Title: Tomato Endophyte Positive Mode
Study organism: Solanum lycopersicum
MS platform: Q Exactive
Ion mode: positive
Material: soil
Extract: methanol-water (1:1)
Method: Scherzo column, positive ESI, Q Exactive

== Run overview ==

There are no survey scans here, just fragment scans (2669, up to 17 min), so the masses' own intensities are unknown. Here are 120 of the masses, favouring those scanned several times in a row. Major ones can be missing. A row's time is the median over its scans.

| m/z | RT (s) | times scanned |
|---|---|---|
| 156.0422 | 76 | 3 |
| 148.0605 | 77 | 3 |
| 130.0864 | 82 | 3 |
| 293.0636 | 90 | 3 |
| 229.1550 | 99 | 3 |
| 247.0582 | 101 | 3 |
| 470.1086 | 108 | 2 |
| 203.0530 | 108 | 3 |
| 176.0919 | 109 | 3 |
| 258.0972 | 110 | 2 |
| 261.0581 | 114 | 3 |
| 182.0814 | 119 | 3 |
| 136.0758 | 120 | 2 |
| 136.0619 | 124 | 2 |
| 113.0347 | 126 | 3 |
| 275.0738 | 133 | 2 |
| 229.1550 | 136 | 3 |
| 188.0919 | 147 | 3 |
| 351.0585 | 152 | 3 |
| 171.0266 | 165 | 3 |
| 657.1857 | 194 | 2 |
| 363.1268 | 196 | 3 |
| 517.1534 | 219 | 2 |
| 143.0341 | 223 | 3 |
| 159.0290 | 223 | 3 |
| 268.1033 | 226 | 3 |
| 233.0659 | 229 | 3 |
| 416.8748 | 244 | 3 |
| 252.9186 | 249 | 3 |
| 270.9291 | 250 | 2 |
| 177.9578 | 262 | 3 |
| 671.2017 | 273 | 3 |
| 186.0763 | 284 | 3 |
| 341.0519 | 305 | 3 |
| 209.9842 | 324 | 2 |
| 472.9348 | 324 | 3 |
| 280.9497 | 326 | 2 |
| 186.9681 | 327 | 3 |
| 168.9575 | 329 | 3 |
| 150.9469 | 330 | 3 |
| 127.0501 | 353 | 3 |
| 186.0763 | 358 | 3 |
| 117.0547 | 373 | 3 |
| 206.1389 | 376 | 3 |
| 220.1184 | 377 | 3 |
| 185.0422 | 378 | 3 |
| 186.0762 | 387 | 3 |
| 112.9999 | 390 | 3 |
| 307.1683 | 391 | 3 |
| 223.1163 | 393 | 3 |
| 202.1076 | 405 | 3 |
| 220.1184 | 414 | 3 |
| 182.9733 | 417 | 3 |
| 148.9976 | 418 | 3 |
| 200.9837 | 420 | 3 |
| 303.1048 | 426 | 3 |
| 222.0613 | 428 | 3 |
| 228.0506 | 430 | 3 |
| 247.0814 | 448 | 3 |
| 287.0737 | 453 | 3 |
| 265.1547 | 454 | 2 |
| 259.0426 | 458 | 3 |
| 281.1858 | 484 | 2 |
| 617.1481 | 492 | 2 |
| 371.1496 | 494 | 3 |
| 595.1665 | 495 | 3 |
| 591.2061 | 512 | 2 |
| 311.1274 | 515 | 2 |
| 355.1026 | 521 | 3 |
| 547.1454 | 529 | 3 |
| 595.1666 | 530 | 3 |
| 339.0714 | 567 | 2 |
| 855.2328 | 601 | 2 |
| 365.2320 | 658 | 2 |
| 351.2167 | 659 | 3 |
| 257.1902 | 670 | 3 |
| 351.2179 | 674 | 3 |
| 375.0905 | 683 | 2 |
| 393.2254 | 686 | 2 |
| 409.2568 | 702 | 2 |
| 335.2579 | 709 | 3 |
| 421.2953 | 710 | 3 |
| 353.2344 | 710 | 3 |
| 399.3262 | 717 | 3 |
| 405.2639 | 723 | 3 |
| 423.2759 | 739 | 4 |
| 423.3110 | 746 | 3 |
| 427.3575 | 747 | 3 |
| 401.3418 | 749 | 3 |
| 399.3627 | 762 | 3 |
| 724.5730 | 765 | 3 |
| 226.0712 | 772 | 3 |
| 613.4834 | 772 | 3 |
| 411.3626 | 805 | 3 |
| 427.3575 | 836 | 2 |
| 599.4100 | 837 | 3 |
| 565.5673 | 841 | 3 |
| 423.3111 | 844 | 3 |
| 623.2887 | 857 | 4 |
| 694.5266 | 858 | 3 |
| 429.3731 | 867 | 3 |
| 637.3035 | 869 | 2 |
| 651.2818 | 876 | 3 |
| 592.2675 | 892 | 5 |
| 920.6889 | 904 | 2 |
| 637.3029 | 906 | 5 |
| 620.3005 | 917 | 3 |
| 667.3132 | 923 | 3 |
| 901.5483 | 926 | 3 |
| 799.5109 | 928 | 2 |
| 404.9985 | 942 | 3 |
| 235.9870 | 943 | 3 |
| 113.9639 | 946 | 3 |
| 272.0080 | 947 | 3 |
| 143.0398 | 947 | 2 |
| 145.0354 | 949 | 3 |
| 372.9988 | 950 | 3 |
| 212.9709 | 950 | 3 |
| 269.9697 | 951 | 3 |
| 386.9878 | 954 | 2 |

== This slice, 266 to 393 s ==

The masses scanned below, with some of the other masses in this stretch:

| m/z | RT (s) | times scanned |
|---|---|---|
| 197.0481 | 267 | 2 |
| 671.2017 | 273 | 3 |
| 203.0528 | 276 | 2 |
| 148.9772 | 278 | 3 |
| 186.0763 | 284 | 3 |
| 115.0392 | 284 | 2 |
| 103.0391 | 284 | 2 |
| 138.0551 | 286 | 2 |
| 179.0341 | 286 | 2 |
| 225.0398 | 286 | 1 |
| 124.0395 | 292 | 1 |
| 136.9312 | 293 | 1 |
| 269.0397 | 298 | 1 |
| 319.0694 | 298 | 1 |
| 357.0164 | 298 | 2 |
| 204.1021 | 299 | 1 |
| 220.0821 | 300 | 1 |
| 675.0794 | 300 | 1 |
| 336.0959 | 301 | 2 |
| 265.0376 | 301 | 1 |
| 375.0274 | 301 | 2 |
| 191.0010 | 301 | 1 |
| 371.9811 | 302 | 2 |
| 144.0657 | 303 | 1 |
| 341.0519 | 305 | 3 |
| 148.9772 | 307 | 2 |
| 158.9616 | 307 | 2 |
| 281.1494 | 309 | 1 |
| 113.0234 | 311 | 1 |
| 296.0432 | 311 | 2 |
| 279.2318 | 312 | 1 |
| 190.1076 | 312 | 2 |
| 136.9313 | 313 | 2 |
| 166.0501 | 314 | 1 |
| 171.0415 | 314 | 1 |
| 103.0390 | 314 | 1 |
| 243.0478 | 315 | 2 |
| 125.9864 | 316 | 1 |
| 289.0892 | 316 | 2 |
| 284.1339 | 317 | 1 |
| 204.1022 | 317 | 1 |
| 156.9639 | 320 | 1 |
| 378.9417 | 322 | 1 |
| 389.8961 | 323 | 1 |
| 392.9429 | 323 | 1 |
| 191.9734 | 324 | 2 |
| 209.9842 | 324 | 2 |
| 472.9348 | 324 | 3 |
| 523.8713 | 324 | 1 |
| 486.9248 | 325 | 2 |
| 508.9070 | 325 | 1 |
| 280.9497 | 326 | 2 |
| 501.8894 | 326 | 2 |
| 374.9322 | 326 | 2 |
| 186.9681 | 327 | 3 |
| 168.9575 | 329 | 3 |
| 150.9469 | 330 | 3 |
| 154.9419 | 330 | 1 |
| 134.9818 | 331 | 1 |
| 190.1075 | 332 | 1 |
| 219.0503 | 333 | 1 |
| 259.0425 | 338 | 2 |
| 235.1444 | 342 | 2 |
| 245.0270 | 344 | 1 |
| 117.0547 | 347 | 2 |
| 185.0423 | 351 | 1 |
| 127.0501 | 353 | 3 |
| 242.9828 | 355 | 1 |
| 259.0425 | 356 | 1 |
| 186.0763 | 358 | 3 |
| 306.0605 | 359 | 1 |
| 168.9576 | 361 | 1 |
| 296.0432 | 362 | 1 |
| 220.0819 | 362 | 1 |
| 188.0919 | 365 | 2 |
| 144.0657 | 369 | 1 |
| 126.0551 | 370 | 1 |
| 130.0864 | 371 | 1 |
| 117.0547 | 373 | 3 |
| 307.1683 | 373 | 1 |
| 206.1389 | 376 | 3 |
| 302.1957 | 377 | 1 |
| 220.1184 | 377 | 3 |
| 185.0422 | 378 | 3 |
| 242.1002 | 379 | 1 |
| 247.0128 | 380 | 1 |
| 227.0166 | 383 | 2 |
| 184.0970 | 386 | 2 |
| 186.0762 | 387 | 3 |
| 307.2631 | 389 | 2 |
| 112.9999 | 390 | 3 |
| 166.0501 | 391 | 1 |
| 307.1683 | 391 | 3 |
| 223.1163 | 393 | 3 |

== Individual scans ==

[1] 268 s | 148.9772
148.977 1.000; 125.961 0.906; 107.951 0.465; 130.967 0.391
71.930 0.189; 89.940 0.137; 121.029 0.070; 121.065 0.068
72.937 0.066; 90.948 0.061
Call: Likely iron adduct ion: FeC2H7NO3+.

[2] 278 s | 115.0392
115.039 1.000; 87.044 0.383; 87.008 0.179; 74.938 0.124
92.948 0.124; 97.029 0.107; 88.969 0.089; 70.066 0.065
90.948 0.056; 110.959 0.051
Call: Precursor loses H2O to 97.029, CO to 87.044, C2H4 to 87.008. Fragments with one fitting formula: 97.029 C5H5O2+, 87.044 C4H7O2+, 87.008 C3H3O3+. No formula scored well. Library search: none.

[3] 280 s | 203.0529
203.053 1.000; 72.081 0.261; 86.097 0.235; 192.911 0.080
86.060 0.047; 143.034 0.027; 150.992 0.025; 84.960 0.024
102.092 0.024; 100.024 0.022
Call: No formula scored well. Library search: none.

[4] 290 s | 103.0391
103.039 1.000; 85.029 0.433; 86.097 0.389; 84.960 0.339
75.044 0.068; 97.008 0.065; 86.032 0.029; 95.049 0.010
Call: Precursor loses H2O to 85.029, CO to 75.044. Fragments with one fitting formula: 85.029 C4H5O2+, 75.044 C3H7O2+. No formula scored well. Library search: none.

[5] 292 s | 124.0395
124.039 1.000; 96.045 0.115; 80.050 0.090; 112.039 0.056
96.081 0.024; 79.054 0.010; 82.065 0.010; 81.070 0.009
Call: Precursor loses CO to 96.045, CO2 to 80.050. Assigned ions: 96.045 C5H6NO+, 80.050 C5H6N+. Ion C6H6NO2+, likely [M+H]+ of C6H5NO2; structure open.

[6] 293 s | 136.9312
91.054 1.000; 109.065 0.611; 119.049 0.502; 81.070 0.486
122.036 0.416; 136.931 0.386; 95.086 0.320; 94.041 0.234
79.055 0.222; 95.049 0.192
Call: No formula scored well. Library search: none.

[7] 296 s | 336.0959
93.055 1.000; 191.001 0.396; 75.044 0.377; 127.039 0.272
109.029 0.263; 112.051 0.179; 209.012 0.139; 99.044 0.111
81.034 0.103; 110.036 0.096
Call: Fragment formulas: 191.001 C6H7O5S+, 127.039 C6H7O3+, 93.055 C3H9O3+, 75.044 C3H7O2+. Tentatively O=S(=O)(O)CC1OC(OCC(O)CO)C(O)C(O)C1O or a related isomer (C9H18O10S, [M+NH4]+). Class: Glycerolipids.

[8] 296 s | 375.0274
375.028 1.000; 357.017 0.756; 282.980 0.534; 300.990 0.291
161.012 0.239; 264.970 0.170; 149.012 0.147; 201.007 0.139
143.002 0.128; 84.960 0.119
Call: Reads as metal adduct ion.

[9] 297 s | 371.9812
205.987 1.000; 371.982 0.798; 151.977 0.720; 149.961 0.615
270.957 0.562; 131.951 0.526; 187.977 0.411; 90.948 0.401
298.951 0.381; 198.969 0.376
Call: Reads as inorganic or metal-containing ion.

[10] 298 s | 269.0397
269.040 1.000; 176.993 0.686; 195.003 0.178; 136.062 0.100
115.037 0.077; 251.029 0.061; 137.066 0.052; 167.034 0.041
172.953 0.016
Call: Fragments: 251.029 C6H13NaO7P+, 195.003 C3H9NaO6P+, 176.993 C3H7NaO5P+, 115.037 C3H8NaO3+. Tentatively glycero-3-phospho-(1'-glycerol), O=P(O)(OCC(O)CO)OCC(O)CO (C6H15O8P, [M+Na]+).
Candidates for C6H15O8P [M+Na]+, with the chance of each:
glycero-3-phospho-(1'-glycerol), O=P(O)(OCC(O)CO)OCC(O)CO (50%)
bis(1,3-dihydroxypropan-2-yl) hydrogen phosphate, O=P(O)(OC(CO)CO)OC(CO)CO (7%)
O=P(O)(OCC(O)CO)OC(CO)CO (4%)
something else (39%)

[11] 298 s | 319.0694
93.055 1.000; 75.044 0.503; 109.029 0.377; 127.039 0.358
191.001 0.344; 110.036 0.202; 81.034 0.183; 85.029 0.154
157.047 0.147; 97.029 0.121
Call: Appears at about the same time as scan 7, and together they fit one molecule, C9H18O10S, as [M+NH4]+ there and [M+H]+ here. Fragment formulas: 127.039 C6H7O3+, 109.029 C6H5O2+, 93.055 C3H9O3+, 75.044 C3H7O2+. Tentatively O=S(=O)(O)CC1OC(OCC(O)CO)C(O)C(O)C1O or a related isomer (C9H18O10S, [M+H]+).

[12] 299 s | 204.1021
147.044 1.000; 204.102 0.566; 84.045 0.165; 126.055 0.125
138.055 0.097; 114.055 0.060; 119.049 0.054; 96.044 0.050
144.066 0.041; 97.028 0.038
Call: Precursor loses C6H6 to 126.055. Peaks explained: 147.044 C9H7O2+, 126.055 C6H8NO2+, 84.045 C4H6NO+. Tentatively N-cyclopropyl-3-(4-hydroxyphenyl)prop-2-enamide, O=C(C=Cc1ccc(O)cc1)NC1CC1 or a related isomer (C12H13NO2, [M+H]+).
Candidates for C12H13NO2 [M+H]+, with the chance of each:
N-cyclopropyl-3-(4-hydroxyphenyl)prop-2-enamide, O=C(C=Cc1ccc(O)cc1)NC1CC1 (42%)
3-(4-hydroxyphenyl)-N-prop-2-enylprop-2-enamide, C=CCNC(=O)C=Cc1ccc(O)cc1 (23%)
something else (35%)

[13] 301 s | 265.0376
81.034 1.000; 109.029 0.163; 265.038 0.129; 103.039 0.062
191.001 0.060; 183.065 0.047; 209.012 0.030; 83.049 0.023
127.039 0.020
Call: Assigned product ions: 191.001 C6H7O5S+, 109.029 C6H5O2+, 103.039 C4H7O3+, 81.034 C5H5O+. Tentative composition C9H13O7S+.

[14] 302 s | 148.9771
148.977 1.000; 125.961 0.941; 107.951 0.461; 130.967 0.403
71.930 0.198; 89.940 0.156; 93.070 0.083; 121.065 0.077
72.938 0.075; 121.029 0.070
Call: Likely iron adduct ion: FeC2H7NO3+.

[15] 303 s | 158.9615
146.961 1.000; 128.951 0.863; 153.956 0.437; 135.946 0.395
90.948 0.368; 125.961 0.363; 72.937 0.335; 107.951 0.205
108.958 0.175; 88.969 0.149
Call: Reads as salt cluster ion.

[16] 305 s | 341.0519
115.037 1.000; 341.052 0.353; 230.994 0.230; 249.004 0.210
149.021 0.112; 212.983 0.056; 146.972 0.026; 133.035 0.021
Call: Elutes with scan 7, and together they fit one molecule, C9H18O10S, as [M+NH4]+ there and [M+Na]+ here. Peaks explained: 249.004 C6H10NaO7S+, 115.037 C3H8NaO3+. Likely O=S(=O)(O)CC1OC(OCC(O)CO)C(O)C(O)C1O or a close isomer (C9H18O10S, [M+Na]+). Class: Glycerolipids.

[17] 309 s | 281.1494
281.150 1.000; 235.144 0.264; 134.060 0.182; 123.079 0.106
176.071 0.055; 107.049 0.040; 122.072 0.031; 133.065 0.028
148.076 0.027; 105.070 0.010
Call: Precursor loses CH2O2 to 235.144. Fragments: 235.144 C13H19N2O2+, 176.071 C10H10NO2+, 148.076 C9H10NO+, 134.060 C8H8NO+, 133.065 C9H9O+, 107.049 C7H7O+. Tentative composition C14H21N2O4+. Class: Carboxylic acids and derivatives.
Candidates for C14H20N2O4 [M+H]+, with the chance of each:
CCC(C)C(N=Cc1c(CO)cnc(C)c1O)C(=O)O (17%)
Val-Tyr, CC(C)C(N)C(=O)NC(Cc1ccc(O)cc1)C(=O)O (3%)
something else (80%)

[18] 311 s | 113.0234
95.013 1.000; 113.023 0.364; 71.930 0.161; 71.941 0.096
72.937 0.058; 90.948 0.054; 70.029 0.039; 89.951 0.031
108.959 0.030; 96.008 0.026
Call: Precursor loses H2O to 95.013. Tentatively 2-Furoic acid, O=C(O)c1ccco1 or a related isomer (C5H4O3, [M+H]+).
Candidates for C5H4O3 [M+H]+, with the chance of each:
2-Furoic acid, O=C(O)c1ccco1 (42%)
3-Furoic acid, O=C(O)c1ccoc1 (3%)
something else (55%)

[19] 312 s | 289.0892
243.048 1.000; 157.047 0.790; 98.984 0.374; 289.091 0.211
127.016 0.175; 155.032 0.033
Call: Precursor loses C2H6O to 243.048, C5H8O4 to 157.047. Assigned ions: 243.048 C8H12NaO7+, 157.047 C5H10NaO4+. Ion C10H18NaO8+, likely [M+Na]+ of C10H18O8; structure open. Class: Organooxygen compounds.

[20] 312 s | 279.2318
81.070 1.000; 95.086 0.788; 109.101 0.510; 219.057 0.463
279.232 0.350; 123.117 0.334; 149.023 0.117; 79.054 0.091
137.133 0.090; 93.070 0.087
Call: Assigned product ions: 109.101 C8H13+, 95.086 C7H11+, 81.070 C6H9+. Ion formula C18H31O2+; adduct and structure open. Class: Fatty Acyls.

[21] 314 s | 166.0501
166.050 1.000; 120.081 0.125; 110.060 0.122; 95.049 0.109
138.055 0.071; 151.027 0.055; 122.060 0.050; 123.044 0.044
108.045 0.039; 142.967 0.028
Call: Precursor loses CO to 138.055, HNCO to 123.044, CO2 to 122.060. Assigned product ions: 110.060 C6H8NO+, 95.049 C6H7O+. Ion C8H8NO3+, likely [M+H]+ of C8H7NO3; structure open.
Candidates for C8H7NO3 [M+H]+, with the chance of each:
Coixol, COc1ccc2nc(O)oc2c1 (45%)
5-methoxy-3H-1,3-benzoxazol-2-one, COc1ccc2oc(=O)[nH]c2c1 (11%)
something else (44%)

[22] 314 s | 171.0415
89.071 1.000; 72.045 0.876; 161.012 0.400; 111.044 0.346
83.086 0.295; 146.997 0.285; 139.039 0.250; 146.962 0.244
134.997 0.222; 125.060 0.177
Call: Tentative composition C9H8NaO2+. Another ion of the same compound would help confirm this. Some main peaks are unassigned, so the spectrum may be mixed.

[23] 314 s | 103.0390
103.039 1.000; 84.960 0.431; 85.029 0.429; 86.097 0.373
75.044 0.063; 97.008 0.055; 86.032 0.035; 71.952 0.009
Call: Precursor loses H2O to 85.029, CO to 75.044. Fragments with one fitting formula: 85.029 C4H5O2+, 75.044 C3H7O2+. No formula scored well. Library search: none.

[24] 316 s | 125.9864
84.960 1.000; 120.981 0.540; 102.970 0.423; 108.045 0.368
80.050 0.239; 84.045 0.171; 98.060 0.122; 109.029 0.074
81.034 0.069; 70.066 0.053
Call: Likely calcium adduct ion: CaC3H4NO2+.

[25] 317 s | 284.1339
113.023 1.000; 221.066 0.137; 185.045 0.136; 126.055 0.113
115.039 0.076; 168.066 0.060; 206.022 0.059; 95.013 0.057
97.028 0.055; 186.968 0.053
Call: Appears at about the same time as scan 19, and the two masses fit one molecule, C10H18O8, as [M+Na]+ there and [M+NH4]+ here. The ion is then C10H22NO8+.

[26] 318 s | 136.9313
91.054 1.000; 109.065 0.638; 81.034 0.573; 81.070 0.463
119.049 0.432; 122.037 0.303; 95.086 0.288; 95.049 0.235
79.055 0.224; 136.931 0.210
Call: No formula scored well. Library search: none.

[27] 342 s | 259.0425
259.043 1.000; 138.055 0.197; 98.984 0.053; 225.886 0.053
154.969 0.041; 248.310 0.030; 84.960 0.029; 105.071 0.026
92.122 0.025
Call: Tentative composition C8H12NaO8+. A better scan would help confirm this.

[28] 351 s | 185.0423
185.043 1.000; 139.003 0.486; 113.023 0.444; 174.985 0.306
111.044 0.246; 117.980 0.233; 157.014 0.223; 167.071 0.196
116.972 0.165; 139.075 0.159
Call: Tentative composition C6H10NaO5+. A better scan would help confirm this.

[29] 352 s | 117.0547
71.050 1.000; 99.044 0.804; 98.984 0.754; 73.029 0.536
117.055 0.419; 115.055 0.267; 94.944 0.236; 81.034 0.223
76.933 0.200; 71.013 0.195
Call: Precursor loses H2O to 99.044, 2 H2O to 81.034, CH2O2 to 71.050, C2H6O to 71.013. Fragment formulas: 99.044 C5H7O2+, 73.029 C3H5O2+, 71.050 C4H7O+. Ion C5H9O3+, likely [M+H]+ of C5H8O3; structure open.

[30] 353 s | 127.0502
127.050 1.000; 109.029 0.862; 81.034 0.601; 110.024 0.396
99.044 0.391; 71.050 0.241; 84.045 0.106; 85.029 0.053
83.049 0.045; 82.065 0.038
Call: Precursor loses NH3 to 110.024, HNCO to 84.045. Fragments: 110.024 C5H4NO2+, 85.029 C4H5O2+, 84.045 C4H6NO+, 71.050 C4H7O+. Ion formula C5H7N2O2+; adduct and structure open.

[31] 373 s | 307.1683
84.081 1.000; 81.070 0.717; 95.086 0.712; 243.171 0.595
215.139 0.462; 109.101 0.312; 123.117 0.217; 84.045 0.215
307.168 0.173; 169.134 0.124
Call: Fragments with one fitting formula: 123.117 C9H15+, 109.101 C8H13+, 95.086 C7H11+, 84.081 C5H10N+, 81.070 C6H9+. Tentative formulas, best first: C13H27N2O4S+, score 0.34. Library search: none.

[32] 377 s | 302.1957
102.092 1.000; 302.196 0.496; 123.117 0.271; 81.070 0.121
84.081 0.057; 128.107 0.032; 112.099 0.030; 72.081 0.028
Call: Fragment formulas: 123.117 C9H15+, 102.092 C5H12NO+, 84.081 C5H10N+, 81.070 C6H9+. Tentatively CC1(C)CC(OC(=O)CCC(=O)O)CC(C)(C)N1CCO (C15H27NO5, [M+H]+).
Candidates for C15H27NO5 [M+H]+, with the chance of each:
CC1(C)CC(OC(=O)CCC(=O)O)CC(C)(C)N1CCO (65%)
CC1(C)CC(O)CC(C)(C)N1CCOC(=O)CCC(=O)O (5%)
CCON1C(C)(C)CC(OC(=O)CCC(=O)O)CC1(C)C (4%)
CC(O)N1C(C)(C)CC(OC(=O)CCC(=O)O)CC1(C)C (3%)
something else (23%)

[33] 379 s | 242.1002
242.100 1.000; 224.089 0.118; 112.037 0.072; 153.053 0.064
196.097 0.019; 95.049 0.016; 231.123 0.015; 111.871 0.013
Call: Precursor loses H2O to 224.089. Assigned ions: 224.089 C9H15NNaO4+, 153.053 C6H10NaO3+, 112.037 C3H7NNaO2+, 95.049 C6H7O+. Likely pantothenic acid, CC(C)(CO)C(O)C(=O)NCCC(=O)O (C9H17NO5, [M+Na]+).
Candidates for C9H17NO5 [M+Na]+, with the chance of each:
pantothenic acid, CC(C)(CO)C(O)C(=O)NCCC(=O)O (83%)
something else (17%)

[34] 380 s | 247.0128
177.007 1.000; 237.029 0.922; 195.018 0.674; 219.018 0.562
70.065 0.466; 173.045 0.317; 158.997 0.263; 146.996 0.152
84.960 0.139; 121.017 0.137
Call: Likely calcium adduct ion: CaC7H11O7+.

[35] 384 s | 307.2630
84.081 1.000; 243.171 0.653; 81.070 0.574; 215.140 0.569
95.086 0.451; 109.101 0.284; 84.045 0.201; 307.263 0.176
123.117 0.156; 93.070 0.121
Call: Fragments with one fitting formula: 109.101 C8H13+, 95.086 C7H11+, 84.081 C5H10N+, 84.045 C4H6NO+, 81.070 C6H9+. No formula scored well. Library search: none.

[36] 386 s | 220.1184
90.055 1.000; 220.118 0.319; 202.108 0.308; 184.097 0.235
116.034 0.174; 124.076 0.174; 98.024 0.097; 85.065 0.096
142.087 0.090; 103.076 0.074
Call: Appears at about the same time as scan 33, and the two masses fit one molecule, C9H17NO5, as [M+Na]+ there and [M+H]+ here. pantothenic acid, C9H17NO5, [M+H]+, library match (level 2). SMILES CC(C)(CO)C(O)C(=O)NCCC(=O)O. Class: Organooxygen compounds.

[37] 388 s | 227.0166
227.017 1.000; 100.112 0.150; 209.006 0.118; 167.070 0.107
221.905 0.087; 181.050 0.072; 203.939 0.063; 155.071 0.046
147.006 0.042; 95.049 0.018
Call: Precursor loses H2O to 209.006. Fragment formulas: 209.006 C7H6NaO6+, 147.006 C6H4NaO3+. Ion C7H8NaO7+, likely [M+Na]+ of C7H8O7; structure open.

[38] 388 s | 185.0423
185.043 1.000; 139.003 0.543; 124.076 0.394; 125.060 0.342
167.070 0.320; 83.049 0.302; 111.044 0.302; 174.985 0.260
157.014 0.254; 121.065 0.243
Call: Fragments with one fitting formula: 83.049 C5H7O+. No formula scored well. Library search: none.

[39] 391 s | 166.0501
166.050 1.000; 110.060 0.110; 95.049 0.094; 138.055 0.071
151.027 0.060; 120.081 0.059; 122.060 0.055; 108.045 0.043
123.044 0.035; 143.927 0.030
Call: Precursor loses CO to 138.055, HNCO to 123.044, CO2 to 122.060. Assigned product ions: 138.055 C7H8NO2+, 123.044 C7H7O2+, 122.060 C7H8NO+, 110.060 C6H8NO+, 108.045 C6H6NO+, 95.049 C6H7O+. Ion C8H8NO3+, likely [M+H]+ of C8H7NO3; structure open.
Candidates for C8H7NO3 [M+H]+, with the chance of each:
Coixol, COc1ccc2nc(O)oc2c1 (45%)
5-methoxy-3H-1,3-benzoxazol-2-one, COc1ccc2oc(=O)[nH]c2c1 (11%)
something else (44%)

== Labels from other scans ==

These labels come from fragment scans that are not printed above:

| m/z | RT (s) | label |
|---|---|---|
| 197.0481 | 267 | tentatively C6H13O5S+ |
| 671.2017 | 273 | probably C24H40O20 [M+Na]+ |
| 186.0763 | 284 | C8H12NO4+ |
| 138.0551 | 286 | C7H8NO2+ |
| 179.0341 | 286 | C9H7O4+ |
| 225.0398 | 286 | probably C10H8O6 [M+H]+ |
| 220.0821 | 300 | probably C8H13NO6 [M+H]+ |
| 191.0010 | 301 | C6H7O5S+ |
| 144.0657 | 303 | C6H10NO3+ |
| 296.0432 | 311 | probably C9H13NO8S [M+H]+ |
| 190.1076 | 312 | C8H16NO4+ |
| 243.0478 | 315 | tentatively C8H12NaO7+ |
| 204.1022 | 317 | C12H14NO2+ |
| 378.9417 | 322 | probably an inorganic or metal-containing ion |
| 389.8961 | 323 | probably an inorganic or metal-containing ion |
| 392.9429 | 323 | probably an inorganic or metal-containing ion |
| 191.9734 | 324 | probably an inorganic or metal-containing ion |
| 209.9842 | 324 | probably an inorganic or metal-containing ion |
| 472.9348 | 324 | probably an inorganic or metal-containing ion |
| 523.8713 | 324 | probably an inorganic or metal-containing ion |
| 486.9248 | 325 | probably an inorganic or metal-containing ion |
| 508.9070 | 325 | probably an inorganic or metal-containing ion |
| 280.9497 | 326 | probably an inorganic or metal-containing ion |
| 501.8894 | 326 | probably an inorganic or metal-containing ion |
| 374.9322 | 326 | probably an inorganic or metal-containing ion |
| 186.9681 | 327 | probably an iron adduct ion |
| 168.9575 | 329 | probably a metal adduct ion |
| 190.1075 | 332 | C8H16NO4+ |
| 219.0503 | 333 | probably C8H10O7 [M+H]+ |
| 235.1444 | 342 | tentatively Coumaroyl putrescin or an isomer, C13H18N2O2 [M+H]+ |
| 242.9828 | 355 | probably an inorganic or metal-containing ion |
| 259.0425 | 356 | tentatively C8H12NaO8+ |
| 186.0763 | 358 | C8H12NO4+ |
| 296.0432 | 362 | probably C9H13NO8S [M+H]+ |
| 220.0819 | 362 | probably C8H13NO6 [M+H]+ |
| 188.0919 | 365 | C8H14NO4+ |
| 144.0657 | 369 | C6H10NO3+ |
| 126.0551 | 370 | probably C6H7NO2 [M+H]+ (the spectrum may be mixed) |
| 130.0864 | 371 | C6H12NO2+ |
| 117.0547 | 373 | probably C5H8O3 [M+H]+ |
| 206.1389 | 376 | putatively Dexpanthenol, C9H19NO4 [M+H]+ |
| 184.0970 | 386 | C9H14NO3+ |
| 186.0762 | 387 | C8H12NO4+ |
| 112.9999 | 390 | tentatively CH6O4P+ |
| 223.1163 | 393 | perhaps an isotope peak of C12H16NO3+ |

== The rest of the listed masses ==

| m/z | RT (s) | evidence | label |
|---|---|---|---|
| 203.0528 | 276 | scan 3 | not assigned |
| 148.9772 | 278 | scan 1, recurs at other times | probably an iron adduct ion (perhaps background, or a peak's tail) |
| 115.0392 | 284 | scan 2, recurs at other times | not assigned (perhaps background, or a peak's tail) |
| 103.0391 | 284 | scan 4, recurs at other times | not assigned (perhaps background, or a peak's tail) |
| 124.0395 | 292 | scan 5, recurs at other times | probably C6H5NO2 [M+H]+ (perhaps background, or a peak's tail) |
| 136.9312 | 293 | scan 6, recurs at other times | not assigned (perhaps background, or a peak's tail) |
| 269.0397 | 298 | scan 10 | tentatively glycero-3-phospho-(1'-glycerol), C6H15O8P [M+Na]+ |
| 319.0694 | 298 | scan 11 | tentatively O=S(=O)(O)CC1OC(OCC(O)CO)C(O)C(O)C1O or an isomer, C9H18O10S [M+H]+ |
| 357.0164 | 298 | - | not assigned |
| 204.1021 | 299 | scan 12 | tentatively N-cyclopropyl-3-(4-hydroxyphenyl)prop-2-enamide or an isomer, C12H13NO2 [M+H]+ |
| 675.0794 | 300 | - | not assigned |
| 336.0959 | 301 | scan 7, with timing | probably [M+NH4]+ of the molecule that gives 341.0519 (likely O=S(=O)(O)CC1OC(OCC(O)CO)C(O)C(O)C1O or an isomer) |
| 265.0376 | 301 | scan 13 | tentatively C9H13O7S+ |
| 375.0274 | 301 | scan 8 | probably a metal adduct ion |
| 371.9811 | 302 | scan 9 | probably an inorganic or metal-containing ion |
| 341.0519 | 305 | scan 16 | likely O=S(=O)(O)CC1OC(OCC(O)CO)C(O)C(O)C1O or an isomer, C9H18O10S [M+Na]+ |
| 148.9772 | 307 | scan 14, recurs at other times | probably an iron adduct ion (perhaps background, or a peak's tail) |
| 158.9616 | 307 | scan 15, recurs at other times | probably a salt cluster ion (perhaps background, or a peak's tail) |
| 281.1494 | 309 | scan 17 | tentatively C14H21N2O4+ |
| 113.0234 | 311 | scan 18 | tentatively 2-Furoic acid or an isomer, C5H4O3 [M+H]+ |
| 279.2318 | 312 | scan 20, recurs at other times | C18H31O2+ (perhaps background, or a peak's tail) |
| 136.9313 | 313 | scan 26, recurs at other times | not assigned (perhaps background, or a peak's tail) |
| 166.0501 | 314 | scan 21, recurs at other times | probably C8H7NO3 [M+H]+ (perhaps background, or a peak's tail) |
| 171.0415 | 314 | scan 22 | tentatively C9H8NaO2+ (the spectrum may be mixed) |
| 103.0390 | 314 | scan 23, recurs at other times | not assigned (perhaps background, or a peak's tail) |
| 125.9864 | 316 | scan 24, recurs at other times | probably a calcium adduct ion (perhaps background, or a peak's tail) |
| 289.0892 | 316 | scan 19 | probably C10H18O8 [M+Na]+ |
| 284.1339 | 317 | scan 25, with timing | probably [M+NH4]+ of the molecule that gives 289.0892 (C10H18O8) |
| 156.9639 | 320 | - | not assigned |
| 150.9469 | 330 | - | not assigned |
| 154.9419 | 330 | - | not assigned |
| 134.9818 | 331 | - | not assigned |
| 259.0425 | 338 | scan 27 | tentatively C8H12NaO8+ |
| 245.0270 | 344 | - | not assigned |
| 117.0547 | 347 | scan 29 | probably C5H8O3 [M+H]+ |
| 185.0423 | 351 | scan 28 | tentatively C6H10NaO5+ |
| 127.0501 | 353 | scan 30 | probably C5H7N2O2+ |
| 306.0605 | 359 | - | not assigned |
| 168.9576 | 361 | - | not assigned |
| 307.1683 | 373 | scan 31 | not assigned |
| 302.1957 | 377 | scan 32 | tentatively CC1(C)CC(OC(=O)CCC(=O)O)CC(C)(C)N1CCO, C15H27NO5 [M+H]+, usually a lab contaminant |
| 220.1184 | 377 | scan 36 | putatively pantothenic acid, C9H17NO5 [M+H]+ |
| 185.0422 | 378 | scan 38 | not assigned |
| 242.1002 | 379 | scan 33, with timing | probably [M+Na]+ of the molecule that gives 220.1184 (putatively pantothenic acid) |
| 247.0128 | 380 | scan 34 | probably a calcium adduct ion |
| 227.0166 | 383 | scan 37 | probably C7H8O7 [M+Na]+ |
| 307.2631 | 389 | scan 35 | not assigned |
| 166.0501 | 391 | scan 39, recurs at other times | probably C8H7NO3 [M+H]+ (perhaps background, or a peak's tail) |
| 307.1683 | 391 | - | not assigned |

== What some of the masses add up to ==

- At 305 s, 2 masses probably come from one molecule, likely O=S(=O)(O)CC1OC(OCC(O)CO)C(O)C(O)C1O or an isomer (C9H18O10S): 341.0519 [M+Na]+ and 336.0959 [M+NH4]+.
- At 316 s, 2 masses probably come from one molecule, C10H18O8: 289.0892 [M+Na]+ and 284.1339 [M+NH4]+.
- At 377 s, 2 masses probably come from one molecule, putatively pantothenic acid (C9H17NO5): 220.1184 [M+H]+ and 242.1002 [M+Na]+.